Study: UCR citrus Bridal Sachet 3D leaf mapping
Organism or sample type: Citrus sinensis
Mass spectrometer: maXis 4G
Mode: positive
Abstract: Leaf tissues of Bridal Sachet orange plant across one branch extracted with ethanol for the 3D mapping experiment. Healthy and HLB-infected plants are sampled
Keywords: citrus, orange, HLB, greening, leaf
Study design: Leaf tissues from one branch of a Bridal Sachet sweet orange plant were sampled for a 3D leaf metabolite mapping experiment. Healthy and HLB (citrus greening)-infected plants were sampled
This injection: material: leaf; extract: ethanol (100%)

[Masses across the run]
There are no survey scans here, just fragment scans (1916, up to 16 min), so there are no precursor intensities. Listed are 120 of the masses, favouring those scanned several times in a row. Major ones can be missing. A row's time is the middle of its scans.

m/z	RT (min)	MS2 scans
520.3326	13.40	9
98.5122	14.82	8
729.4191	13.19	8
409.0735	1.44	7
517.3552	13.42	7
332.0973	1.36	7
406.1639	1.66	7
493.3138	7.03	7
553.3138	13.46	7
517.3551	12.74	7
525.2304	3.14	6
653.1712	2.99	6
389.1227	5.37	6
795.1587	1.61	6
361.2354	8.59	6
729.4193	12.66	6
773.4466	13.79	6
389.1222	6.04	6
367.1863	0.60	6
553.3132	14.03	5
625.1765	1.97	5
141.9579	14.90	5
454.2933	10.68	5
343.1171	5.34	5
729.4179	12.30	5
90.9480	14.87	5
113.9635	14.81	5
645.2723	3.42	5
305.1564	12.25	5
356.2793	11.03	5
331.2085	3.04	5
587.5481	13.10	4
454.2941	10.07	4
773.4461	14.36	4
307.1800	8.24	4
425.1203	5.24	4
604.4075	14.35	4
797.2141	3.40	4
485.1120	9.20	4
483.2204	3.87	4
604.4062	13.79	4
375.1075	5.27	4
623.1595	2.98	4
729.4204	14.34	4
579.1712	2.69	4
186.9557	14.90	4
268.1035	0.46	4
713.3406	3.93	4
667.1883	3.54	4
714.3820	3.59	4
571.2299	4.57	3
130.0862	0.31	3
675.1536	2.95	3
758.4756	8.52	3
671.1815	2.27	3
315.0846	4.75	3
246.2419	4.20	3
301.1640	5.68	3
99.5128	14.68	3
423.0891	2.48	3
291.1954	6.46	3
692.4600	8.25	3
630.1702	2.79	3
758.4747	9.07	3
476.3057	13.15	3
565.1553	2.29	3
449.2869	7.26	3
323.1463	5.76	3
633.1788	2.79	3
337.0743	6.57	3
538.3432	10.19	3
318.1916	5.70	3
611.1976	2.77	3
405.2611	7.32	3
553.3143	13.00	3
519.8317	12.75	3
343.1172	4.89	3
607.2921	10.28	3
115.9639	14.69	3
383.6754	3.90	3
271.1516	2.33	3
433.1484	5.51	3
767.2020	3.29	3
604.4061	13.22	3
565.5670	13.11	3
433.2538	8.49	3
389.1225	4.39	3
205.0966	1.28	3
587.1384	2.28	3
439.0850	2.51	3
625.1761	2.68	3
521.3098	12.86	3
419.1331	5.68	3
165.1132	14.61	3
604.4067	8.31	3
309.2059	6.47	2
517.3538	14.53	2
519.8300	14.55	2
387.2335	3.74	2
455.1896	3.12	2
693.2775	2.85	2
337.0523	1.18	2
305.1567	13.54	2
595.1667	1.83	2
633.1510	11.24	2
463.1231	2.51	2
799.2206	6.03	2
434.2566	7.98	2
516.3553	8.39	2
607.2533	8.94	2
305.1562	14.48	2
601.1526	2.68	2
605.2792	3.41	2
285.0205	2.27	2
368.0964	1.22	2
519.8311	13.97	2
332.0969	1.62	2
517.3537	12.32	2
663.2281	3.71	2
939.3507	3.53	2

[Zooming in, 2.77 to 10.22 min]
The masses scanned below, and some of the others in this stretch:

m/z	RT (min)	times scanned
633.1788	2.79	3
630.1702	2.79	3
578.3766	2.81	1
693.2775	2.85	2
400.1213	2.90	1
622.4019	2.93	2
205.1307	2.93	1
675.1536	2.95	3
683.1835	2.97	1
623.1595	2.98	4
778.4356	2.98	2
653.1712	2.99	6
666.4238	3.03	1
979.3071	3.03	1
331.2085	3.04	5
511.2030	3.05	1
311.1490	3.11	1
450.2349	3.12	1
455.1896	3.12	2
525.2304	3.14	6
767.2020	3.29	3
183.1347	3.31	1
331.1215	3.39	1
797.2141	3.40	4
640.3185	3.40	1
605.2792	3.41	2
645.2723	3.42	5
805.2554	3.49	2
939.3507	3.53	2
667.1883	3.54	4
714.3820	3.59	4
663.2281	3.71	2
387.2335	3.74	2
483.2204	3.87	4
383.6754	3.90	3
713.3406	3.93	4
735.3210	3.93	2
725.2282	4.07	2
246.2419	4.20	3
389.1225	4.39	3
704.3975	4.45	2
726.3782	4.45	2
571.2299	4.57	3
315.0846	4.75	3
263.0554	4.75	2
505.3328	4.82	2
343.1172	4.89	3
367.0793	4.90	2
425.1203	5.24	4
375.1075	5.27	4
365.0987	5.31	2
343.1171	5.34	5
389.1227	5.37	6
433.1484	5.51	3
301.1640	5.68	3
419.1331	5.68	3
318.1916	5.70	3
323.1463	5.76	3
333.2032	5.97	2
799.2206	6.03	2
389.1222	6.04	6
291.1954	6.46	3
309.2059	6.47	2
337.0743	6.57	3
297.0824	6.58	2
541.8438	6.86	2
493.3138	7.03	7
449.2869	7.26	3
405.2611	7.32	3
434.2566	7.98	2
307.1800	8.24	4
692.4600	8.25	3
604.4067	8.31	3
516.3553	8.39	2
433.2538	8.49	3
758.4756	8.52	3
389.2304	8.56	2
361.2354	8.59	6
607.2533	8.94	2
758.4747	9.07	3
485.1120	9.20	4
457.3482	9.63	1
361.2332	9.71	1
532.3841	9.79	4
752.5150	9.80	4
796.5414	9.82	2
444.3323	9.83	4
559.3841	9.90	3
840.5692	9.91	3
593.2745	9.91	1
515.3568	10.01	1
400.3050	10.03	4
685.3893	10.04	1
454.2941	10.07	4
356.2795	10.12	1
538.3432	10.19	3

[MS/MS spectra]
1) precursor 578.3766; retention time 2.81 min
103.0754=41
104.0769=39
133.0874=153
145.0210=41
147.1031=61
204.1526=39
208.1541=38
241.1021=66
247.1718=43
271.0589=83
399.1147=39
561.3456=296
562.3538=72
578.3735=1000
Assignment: Ion formula C25H56NO13+; adduct and structure open. This scan alone may not settle the call.
Assigned peaks: 578.3735 = C25H56NO13+ (precursor); 561.3456 = C25H53O13+ (loss of NH3); 241.1021 = C19H13+; 208.1541 = C9H22NO4+; 103.0754 = C5H11O2+

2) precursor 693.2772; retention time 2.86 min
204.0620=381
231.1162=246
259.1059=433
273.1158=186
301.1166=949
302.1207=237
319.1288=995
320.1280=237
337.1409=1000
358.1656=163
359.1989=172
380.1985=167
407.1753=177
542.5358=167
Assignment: Ion formula probably C35H41N4O11+. This scan alone may not settle the call.
Assigned peaks: 358.1656 = C20H24NO5+; 301.1166 = C16H17N2O4+; 259.1059 = C14H15N2O3+; 231.1162 = C18H15+

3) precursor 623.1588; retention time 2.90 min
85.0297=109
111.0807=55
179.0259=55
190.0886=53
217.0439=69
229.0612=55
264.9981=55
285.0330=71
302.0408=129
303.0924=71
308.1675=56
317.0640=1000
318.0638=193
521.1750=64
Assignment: Ion formula probably C28H31O16+. Class: Flavonoids.
Assigned peaks: 317.0640 = C16H13O7+; 303.0924 = C9H19O11+; 111.0807 = C7H11O+

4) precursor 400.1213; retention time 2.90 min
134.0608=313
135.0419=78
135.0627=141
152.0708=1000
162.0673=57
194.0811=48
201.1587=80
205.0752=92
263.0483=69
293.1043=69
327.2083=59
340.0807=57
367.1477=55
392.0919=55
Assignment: Likely formula C17H21NO10 ([M+H]+, ion C17H22NO10+). This scan alone may not settle the call.
Possible structures for C17H21NO10 [M+H]+ (probability): 0.12 CNc1ccccc1C(=O)OC1OC(COC(=O)CC(=O)O)C(O)C(O)C1O (in silico); 0.88 not listed
Assigned peaks: 194.0811 = C10H12NO3+; 152.0708 = C8H10NO2+; 134.0608 = C8H8NO+

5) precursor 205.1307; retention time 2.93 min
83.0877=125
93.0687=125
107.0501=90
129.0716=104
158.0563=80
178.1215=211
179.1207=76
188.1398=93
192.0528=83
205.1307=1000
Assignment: Ion formula C10H18N2NaO+; adduct and structure open. This scan alone may not settle the call.

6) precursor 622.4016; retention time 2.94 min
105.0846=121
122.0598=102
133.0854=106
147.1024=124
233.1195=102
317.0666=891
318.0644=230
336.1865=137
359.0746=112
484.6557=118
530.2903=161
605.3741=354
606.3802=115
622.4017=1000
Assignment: Ion formula probably C27H60NO14+. This scan alone may not settle the call.

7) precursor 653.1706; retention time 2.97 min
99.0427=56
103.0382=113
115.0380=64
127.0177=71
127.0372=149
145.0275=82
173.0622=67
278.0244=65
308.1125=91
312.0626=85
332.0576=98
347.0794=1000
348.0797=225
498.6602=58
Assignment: Ion formula probably C29H33O17+.
Possible structures for C29H32O17 [M+H]+ (probability): 0.15 COc1cc(-c2oc3c(OC)c(O)cc(O)c3c(=O)c2OC2OC(COC(=O)CC(C)(O)CC(=O)O)C(O)C(O)C2O)ccc1O; 0.85 not listed
Assigned peaks: 347.0794 = C10H19O13+; 145.0275 = C9H5O2+; 127.0372 = C6H7O3+; 115.0380 = C5H7O3+; 103.0382 = C4H7O3+; 99.0427 = C5H7O2+

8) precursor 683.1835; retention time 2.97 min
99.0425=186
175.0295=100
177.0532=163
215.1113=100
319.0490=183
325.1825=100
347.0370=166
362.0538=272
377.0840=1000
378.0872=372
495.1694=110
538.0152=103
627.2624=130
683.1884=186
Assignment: Ion formula probably C30H35O18+.
Assigned peaks: 377.0840 = C18H17O9+; 347.0370 = C16H11O9+; 319.0490 = C8H15O13+; 177.0532 = C10H9O3+; 99.0425 = C5H7O2+

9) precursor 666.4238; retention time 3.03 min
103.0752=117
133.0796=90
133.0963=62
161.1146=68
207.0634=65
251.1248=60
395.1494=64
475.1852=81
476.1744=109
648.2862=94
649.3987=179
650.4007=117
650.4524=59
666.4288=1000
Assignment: Ion formula probably C29H64NO15+. This scan alone may not settle the call.

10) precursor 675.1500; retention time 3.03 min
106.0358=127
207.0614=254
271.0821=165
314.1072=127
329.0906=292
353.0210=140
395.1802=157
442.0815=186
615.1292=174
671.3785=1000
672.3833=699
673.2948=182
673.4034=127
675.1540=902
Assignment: Ion formula probably C29H32NaO17+. This scan alone may not settle the call.

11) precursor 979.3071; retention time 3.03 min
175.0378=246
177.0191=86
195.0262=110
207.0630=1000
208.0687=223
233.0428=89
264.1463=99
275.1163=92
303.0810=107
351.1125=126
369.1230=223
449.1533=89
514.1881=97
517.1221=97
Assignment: Ion formula probably C45H55O24+.
Assigned peaks: 449.1533 = C33H21O2+; 369.1230 = C28H17O+; 233.0428 = C12H9O5+; 207.0630 = C11H11O4+; 195.0262 = C9H7O5+; 177.0191 = C9H5O4+; 175.0378 = C10H7O3+

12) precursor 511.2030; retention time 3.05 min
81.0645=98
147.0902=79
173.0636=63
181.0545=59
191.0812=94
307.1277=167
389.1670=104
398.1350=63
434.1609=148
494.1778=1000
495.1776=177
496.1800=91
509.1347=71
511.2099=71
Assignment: Precursor loses NH3 to 494.1778. Ranked ion formulas (unconfirmed): C25H33F2N2O5S+ 0.14; C28H32FN2O4S+ 0.12.

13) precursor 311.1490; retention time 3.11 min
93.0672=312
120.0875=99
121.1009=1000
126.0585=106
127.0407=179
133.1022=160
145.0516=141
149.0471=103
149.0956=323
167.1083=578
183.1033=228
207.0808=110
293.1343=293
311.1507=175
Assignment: Likely formula C16H22O6 ([M+H]+, ion C16H23O6+).

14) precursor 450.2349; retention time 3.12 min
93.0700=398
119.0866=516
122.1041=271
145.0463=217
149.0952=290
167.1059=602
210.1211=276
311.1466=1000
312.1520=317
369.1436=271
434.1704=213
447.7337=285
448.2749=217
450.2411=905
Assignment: Low-mass fragments fit 93.0700 C7H9+.

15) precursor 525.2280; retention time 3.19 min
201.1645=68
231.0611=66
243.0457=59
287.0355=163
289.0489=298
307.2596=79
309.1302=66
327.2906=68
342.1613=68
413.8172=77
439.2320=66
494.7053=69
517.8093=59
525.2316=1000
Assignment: Ion formula probably C24H38NaO11+. This scan alone may not settle the call.

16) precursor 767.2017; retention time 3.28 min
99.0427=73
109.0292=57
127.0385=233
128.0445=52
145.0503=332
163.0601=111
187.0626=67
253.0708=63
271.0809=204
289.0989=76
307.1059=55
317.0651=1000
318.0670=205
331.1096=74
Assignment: Likely formula C34H38O20 ([M+H]+, ion C34H39O20+).
Possible structures for C34H38O20 [M+H]+ (probability): 0.11 COc1cc(-c2oc3cc(O)cc(O)c3c(=O)c2OC2OC(COC(=O)CC(C)(O)CC(=O)O)C(O)C(O)C2OC2OC(C)C(=O)C(O)C2O)ccc1O (in silico); 0.89 not listed
Assigned peaks: 331.1096 = C25H15O+; 317.0651 = C16H13O7+; 289.0989 = C23H13+; 271.0809 = C12H15O7+; 253.0708 = C12H13O6+; 163.0601 = C6H11O5+; 145.0503 = C6H9O4+; 127.0385 = C6H7O3+; 109.0292 = C6H5O2+; 99.0427 = C5H7O2+

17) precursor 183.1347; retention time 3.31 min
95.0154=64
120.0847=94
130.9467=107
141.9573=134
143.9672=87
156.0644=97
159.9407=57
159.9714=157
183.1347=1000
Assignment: Ion formula probably C9H20NaO2+. Another ion of the same compound would help confirm this.

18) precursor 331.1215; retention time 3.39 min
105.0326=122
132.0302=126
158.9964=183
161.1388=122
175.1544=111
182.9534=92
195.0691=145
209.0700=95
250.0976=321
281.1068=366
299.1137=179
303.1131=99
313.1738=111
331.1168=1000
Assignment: Low-mass fragments fit 161.1388 C6H17N4O+.

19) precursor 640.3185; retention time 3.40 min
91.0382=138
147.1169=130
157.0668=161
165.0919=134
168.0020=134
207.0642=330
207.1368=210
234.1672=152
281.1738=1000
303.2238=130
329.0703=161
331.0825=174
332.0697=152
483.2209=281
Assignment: Low-mass fragments fit 147.1169 C11H15+, 91.0382 C3H7O3+.

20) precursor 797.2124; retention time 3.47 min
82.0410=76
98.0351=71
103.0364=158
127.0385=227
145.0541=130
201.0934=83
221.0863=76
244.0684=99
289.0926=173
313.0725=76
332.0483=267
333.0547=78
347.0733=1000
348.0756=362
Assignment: Ion formula probably C35H41O21+.
Assigned peaks: 347.0733 = C17H15O8+; 289.0926 = C12H17O8+; 127.0385 = C6H7O3+

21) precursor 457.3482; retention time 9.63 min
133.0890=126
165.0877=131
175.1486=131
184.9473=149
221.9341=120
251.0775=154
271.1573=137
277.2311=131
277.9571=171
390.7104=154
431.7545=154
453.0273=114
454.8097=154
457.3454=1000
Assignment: Ion formula probably C24H50NaO6+. Another ion of the same compound would help confirm this.

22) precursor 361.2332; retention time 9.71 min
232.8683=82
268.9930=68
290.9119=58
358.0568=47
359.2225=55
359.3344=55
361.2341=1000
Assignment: Ion formula probably C20H34NaO4+. Another ion of the same compound would help confirm this.

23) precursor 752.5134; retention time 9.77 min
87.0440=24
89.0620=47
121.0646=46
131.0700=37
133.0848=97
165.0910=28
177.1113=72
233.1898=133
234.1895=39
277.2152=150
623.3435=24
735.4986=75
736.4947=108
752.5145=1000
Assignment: Ion formula probably C38H74NO13+.
Possible structures for C38H70O13 [M+NH4]+ (probability): 0.10 CCCCCCCCc1ccc(OCCOCCOCCOCCOCCOCCOCCOCCOCCOCCOCCOCCO)cc1; 0.90 not listed
Assigned peaks: 752.5145 = C38H74NO13+ (precursor); 277.2152 = C18H29O2+; 233.1898 = C16H25O+; 177.1113 = C8H17O4+; 165.0910 = C10H13O2+; 133.0848 = C6H13O3+; 131.0700 = C6H11O3+; 121.0646 = C8H9O+; 87.0440 = C4H7O2+

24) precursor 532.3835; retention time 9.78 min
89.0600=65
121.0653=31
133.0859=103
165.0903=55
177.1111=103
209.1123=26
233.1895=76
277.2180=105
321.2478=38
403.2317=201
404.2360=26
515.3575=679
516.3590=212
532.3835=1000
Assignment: Likely CC(C)(C)CC(C)(C)c1ccc(OCCOCCOCCOCCOCCOCCOCCO)cc1 (C28H50O8, [M+NH4]+). Class: Benzene and substituted derivatives.
Possible structures for C28H50O8 [M+NH4]+ (probability): 0.76 CC(C)(C)CC(C)(C)c1ccc(OCCOCCOCCOCCOCCOCCOCCO)cc1; 0.04 CCCCCC(C)(C)c1ccc(OCCOCCOCCOCCOCCOCCOCCO)cc1; 0.20 not listed
Assigned peaks: 532.3835 = C28H54NO8+ (precursor); 515.3575 = C28H51O8+ (loss of NH3); 403.2317 = C20H35O8+ (*c1ccc(OCCOCCOCCOCCOCCOCCOCCO)cc1); 233.1895 = C16H25O+ (*CCOc1ccc(C(C)(C)CC(C)(C)C)cc1); 165.0903 = C10H13O2+; 121.0653 = C8H9O+

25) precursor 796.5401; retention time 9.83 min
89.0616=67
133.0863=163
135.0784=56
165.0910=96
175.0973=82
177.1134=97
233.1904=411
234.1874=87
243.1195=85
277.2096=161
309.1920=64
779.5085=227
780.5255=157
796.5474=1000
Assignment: Precursor loses NH3 to 779.5085.

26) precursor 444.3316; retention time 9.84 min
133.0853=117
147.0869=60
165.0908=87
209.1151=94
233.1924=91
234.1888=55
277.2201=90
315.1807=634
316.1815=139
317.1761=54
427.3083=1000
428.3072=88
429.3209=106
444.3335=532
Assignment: Ion formula C24H46NO6+; adduct and structure open. This scan alone may not settle the call.

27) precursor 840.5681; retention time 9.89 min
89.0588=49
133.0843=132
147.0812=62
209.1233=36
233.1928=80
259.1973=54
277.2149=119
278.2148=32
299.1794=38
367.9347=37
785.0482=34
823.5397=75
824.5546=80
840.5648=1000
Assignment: Ion formula probably C42H82NO15+. This spectrum alone may not be enough to confirm it.
Assigned peaks: 840.5648 = C42H82NO15+ (precursor); 823.5397 = C42H79O15+ (loss of NH3); 299.1794 = C23H23+; 277.2149 = C18H29O2+; 147.0812 = C10H11O+; 133.0843 = C6H13O3+; 89.0588 = C4H9O2+

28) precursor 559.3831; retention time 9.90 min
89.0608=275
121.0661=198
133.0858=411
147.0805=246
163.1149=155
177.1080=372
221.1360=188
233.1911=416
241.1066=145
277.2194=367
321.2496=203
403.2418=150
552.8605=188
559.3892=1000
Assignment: Low-mass fragments fit 89.0608 C4H9O2+. Often a marker: 89.0608 (polyethylene glycol unit); isomers are possible.

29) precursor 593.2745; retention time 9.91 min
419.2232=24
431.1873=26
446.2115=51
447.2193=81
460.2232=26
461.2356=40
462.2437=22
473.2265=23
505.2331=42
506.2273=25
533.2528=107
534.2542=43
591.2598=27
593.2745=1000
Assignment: Ion formula probably C35H37N4O5+. This scan alone may not settle the call.
Assigned peaks: 593.2745 = C35H37N4O5+ (precursor); 533.2528 = C33H33N4O3+ (loss of C2H4O2); 506.2273 = C33H32NO4+ (loss of C2H5N3O); 473.2265 = C30H33O5+; 462.2437 = C32H32NO2+; 461.2356 = C30H29N4O+; 447.2193 = C29H27N4O+; 446.2115 = C31H28NO2+

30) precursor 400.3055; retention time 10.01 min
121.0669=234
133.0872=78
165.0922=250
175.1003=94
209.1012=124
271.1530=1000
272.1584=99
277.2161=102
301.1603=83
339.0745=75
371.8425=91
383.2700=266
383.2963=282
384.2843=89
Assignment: Ion formula probably C22H42NO5+.

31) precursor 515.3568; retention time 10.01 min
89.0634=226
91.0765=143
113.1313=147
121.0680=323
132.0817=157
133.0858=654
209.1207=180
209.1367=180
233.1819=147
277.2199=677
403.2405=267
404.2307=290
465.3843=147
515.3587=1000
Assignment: Ion formula probably C28H51O8+. This scan alone may not settle the call. Much of the strong signal is not assigned to this ion.

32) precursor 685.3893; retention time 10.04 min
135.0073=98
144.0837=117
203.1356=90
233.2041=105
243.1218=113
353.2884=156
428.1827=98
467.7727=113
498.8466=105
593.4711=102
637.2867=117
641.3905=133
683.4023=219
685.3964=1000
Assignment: Ion formula probably C34H62KO11+. Another ion of the same compound would help confirm this.

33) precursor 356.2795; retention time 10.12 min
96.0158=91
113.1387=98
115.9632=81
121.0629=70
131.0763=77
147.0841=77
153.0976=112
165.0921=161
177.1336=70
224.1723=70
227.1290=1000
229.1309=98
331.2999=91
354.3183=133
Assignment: Ion formula probably C20H38NO4+.
Assigned peaks: 227.1290 = C12H19O4+; 121.0629 = C8H9O+

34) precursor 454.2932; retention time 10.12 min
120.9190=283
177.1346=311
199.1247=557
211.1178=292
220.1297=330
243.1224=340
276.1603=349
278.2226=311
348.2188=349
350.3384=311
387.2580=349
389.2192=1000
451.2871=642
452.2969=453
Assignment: Unknown.

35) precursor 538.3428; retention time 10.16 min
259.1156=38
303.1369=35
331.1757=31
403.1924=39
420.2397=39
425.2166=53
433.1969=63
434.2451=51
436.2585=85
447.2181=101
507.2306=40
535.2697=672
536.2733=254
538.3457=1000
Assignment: Reads as siloxane background ion. This scan alone may not settle the call.

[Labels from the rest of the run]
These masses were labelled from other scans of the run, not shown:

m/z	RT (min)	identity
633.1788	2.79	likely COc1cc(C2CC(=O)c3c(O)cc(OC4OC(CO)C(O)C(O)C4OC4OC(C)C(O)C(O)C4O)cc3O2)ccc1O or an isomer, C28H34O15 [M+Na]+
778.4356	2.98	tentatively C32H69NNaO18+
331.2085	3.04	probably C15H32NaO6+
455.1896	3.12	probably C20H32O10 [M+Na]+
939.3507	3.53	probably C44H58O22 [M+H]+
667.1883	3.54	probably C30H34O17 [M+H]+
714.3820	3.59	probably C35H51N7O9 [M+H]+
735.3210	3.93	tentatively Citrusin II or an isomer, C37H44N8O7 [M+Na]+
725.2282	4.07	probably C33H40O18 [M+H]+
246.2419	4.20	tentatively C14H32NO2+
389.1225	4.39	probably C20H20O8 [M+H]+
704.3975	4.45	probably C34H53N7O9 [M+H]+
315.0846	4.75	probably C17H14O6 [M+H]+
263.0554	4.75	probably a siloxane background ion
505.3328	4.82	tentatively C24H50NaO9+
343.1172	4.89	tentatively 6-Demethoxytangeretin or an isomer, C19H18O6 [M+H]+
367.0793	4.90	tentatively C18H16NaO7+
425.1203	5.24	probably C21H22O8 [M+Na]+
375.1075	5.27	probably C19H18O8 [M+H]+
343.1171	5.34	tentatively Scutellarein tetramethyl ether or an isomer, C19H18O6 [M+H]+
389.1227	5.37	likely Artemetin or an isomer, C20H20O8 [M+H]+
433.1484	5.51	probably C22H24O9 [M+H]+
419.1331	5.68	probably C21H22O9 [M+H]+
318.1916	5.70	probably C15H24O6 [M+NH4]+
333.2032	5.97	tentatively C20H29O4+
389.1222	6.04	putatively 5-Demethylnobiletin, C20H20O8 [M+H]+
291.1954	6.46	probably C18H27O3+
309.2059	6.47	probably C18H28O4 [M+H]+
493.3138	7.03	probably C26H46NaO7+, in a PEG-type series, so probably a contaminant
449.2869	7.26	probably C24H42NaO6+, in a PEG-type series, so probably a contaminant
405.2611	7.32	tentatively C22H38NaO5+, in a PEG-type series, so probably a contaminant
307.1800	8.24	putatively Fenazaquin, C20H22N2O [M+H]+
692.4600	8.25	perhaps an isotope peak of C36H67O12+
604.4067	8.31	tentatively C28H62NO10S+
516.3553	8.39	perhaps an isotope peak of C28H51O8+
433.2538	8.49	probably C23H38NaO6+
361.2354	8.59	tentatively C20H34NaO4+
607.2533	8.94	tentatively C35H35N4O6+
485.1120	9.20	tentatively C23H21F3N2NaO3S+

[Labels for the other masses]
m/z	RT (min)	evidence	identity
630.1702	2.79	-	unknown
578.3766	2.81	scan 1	probably C25H56NO13+, in a PEG-type series, so probably a contaminant
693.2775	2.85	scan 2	tentatively C35H41N4O11+
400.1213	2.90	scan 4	probably C17H21NO10 [M+H]+
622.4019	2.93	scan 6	tentatively C27H60NO14+, in a PEG-type series, so probably a contaminant
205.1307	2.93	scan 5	probably C10H18N2NaO+
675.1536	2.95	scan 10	tentatively C29H32NaO17+
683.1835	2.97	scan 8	tentatively C30H35O18+
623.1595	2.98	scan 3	tentatively C28H31O16+
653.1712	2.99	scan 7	tentatively C29H33O17+
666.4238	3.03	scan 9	tentatively C29H64NO15+, in a PEG-type series, so probably a contaminant
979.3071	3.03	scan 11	tentatively C45H55O24+
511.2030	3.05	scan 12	unknown
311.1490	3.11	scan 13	probably C16H22O6 [M+H]+
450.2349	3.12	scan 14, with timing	probably [M+NH4]+ of the molecule that gives 455.1896 (C20H32O10)
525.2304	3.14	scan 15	tentatively C24H38NaO11+
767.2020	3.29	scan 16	probably C34H38O20 [M+H]+
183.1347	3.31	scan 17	tentatively C9H20NaO2+
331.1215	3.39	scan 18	unknown
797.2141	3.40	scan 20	tentatively C35H41O21+
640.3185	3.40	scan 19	unknown
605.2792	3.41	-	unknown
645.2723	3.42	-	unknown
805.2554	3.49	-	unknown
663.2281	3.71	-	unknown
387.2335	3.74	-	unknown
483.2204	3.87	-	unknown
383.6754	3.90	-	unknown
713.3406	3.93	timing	probably [M+H]+ of the molecule that gives 735.3210 (tentatively Citrusin II or an isomer)
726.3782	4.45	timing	probably [M+Na]+ of the molecule that gives 704.3975 (C34H53N7O9)
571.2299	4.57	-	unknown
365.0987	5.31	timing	probably [M+Na]+ of the molecule that gives 343.1171 (tentatively Scutellarein tetramethyl ether or an isomer)
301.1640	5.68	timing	probably [M+H]+ of the molecule that gives 318.1916 (C15H24O6)
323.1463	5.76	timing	probably [M+Na]+ of the molecule that gives 318.1916 (C15H24O6)
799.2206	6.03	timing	probably [2M+Na]+ of the molecule that gives 389.1222 (putatively 5-Demethylnobiletin)
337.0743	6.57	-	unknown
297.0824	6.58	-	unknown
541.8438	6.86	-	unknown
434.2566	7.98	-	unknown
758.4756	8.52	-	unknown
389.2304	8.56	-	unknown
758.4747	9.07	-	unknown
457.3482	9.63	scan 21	tentatively C24H50NaO6+
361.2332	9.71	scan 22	tentatively C20H34NaO4+
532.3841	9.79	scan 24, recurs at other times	likely CC(C)(C)CC(C)(C)c1ccc(OCCOCCOCCOCCOCCOCCOCCO)cc1, C28H50O8 [M+NH4]+, usually a lab contaminant (perhaps background, or a peak's tail)
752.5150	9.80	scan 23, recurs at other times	tentatively C38H74NO13+ (perhaps background, or a peak's tail)
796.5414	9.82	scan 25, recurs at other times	unknown (perhaps background, or a peak's tail)
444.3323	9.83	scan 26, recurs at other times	probably C24H46NO6+ (perhaps background, or a peak's tail)
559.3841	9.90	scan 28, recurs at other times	unknown (perhaps background, or a peak's tail)
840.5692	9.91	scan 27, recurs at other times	tentatively C42H82NO15+ (perhaps background, or a peak's tail)
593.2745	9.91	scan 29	tentatively C35H37N4O5+
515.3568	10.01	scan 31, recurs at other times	tentatively C28H51O8+ (the spectrum may be mixed) (perhaps background, or a peak's tail)
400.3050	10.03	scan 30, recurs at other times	tentatively C22H42NO5+ (perhaps background, or a peak's tail)
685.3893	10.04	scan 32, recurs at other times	tentatively C34H62KO11+ (perhaps background, or a peak's tail)
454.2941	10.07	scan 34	unknown
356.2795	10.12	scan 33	tentatively C20H38NO4+
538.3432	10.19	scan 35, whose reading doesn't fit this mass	unknown

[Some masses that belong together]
- At 3.12 min, 2 masses probably come from one molecule, C20H32O10: 455.1896 [M+Na]+ and 450.2349 [M+NH4]+.
- At 3.93 min, 2 masses probably come from one molecule, tentatively Citrusin II or an isomer (C37H44N8O7): 735.3210 [M+Na]+ and 713.3406 [M+H]+.
- At 4.45 min, 2 masses probably come from one molecule, C34H53N7O9: 704.3975 [M+H]+ and 726.3782 [M+Na]+.
- At 5.34 min, 2 masses probably come from one molecule, tentatively Scutellarein tetramethyl ether or an isomer (C19H18O6): 343.1171 [M+H]+ and 365.0987 [M+Na]+.
- At 5.70 min, 3 masses probably come from one molecule, C15H24O6: 318.1916 [M+NH4]+, 301.1640 [M+H]+ and 323.1463 [M+Na]+.
- At 6.04 min, 2 masses probably come from one molecule, putatively 5-Demethylnobiletin (C20H20O8): 389.1222 [M+H]+ and 799.2206 [2M+Na]+.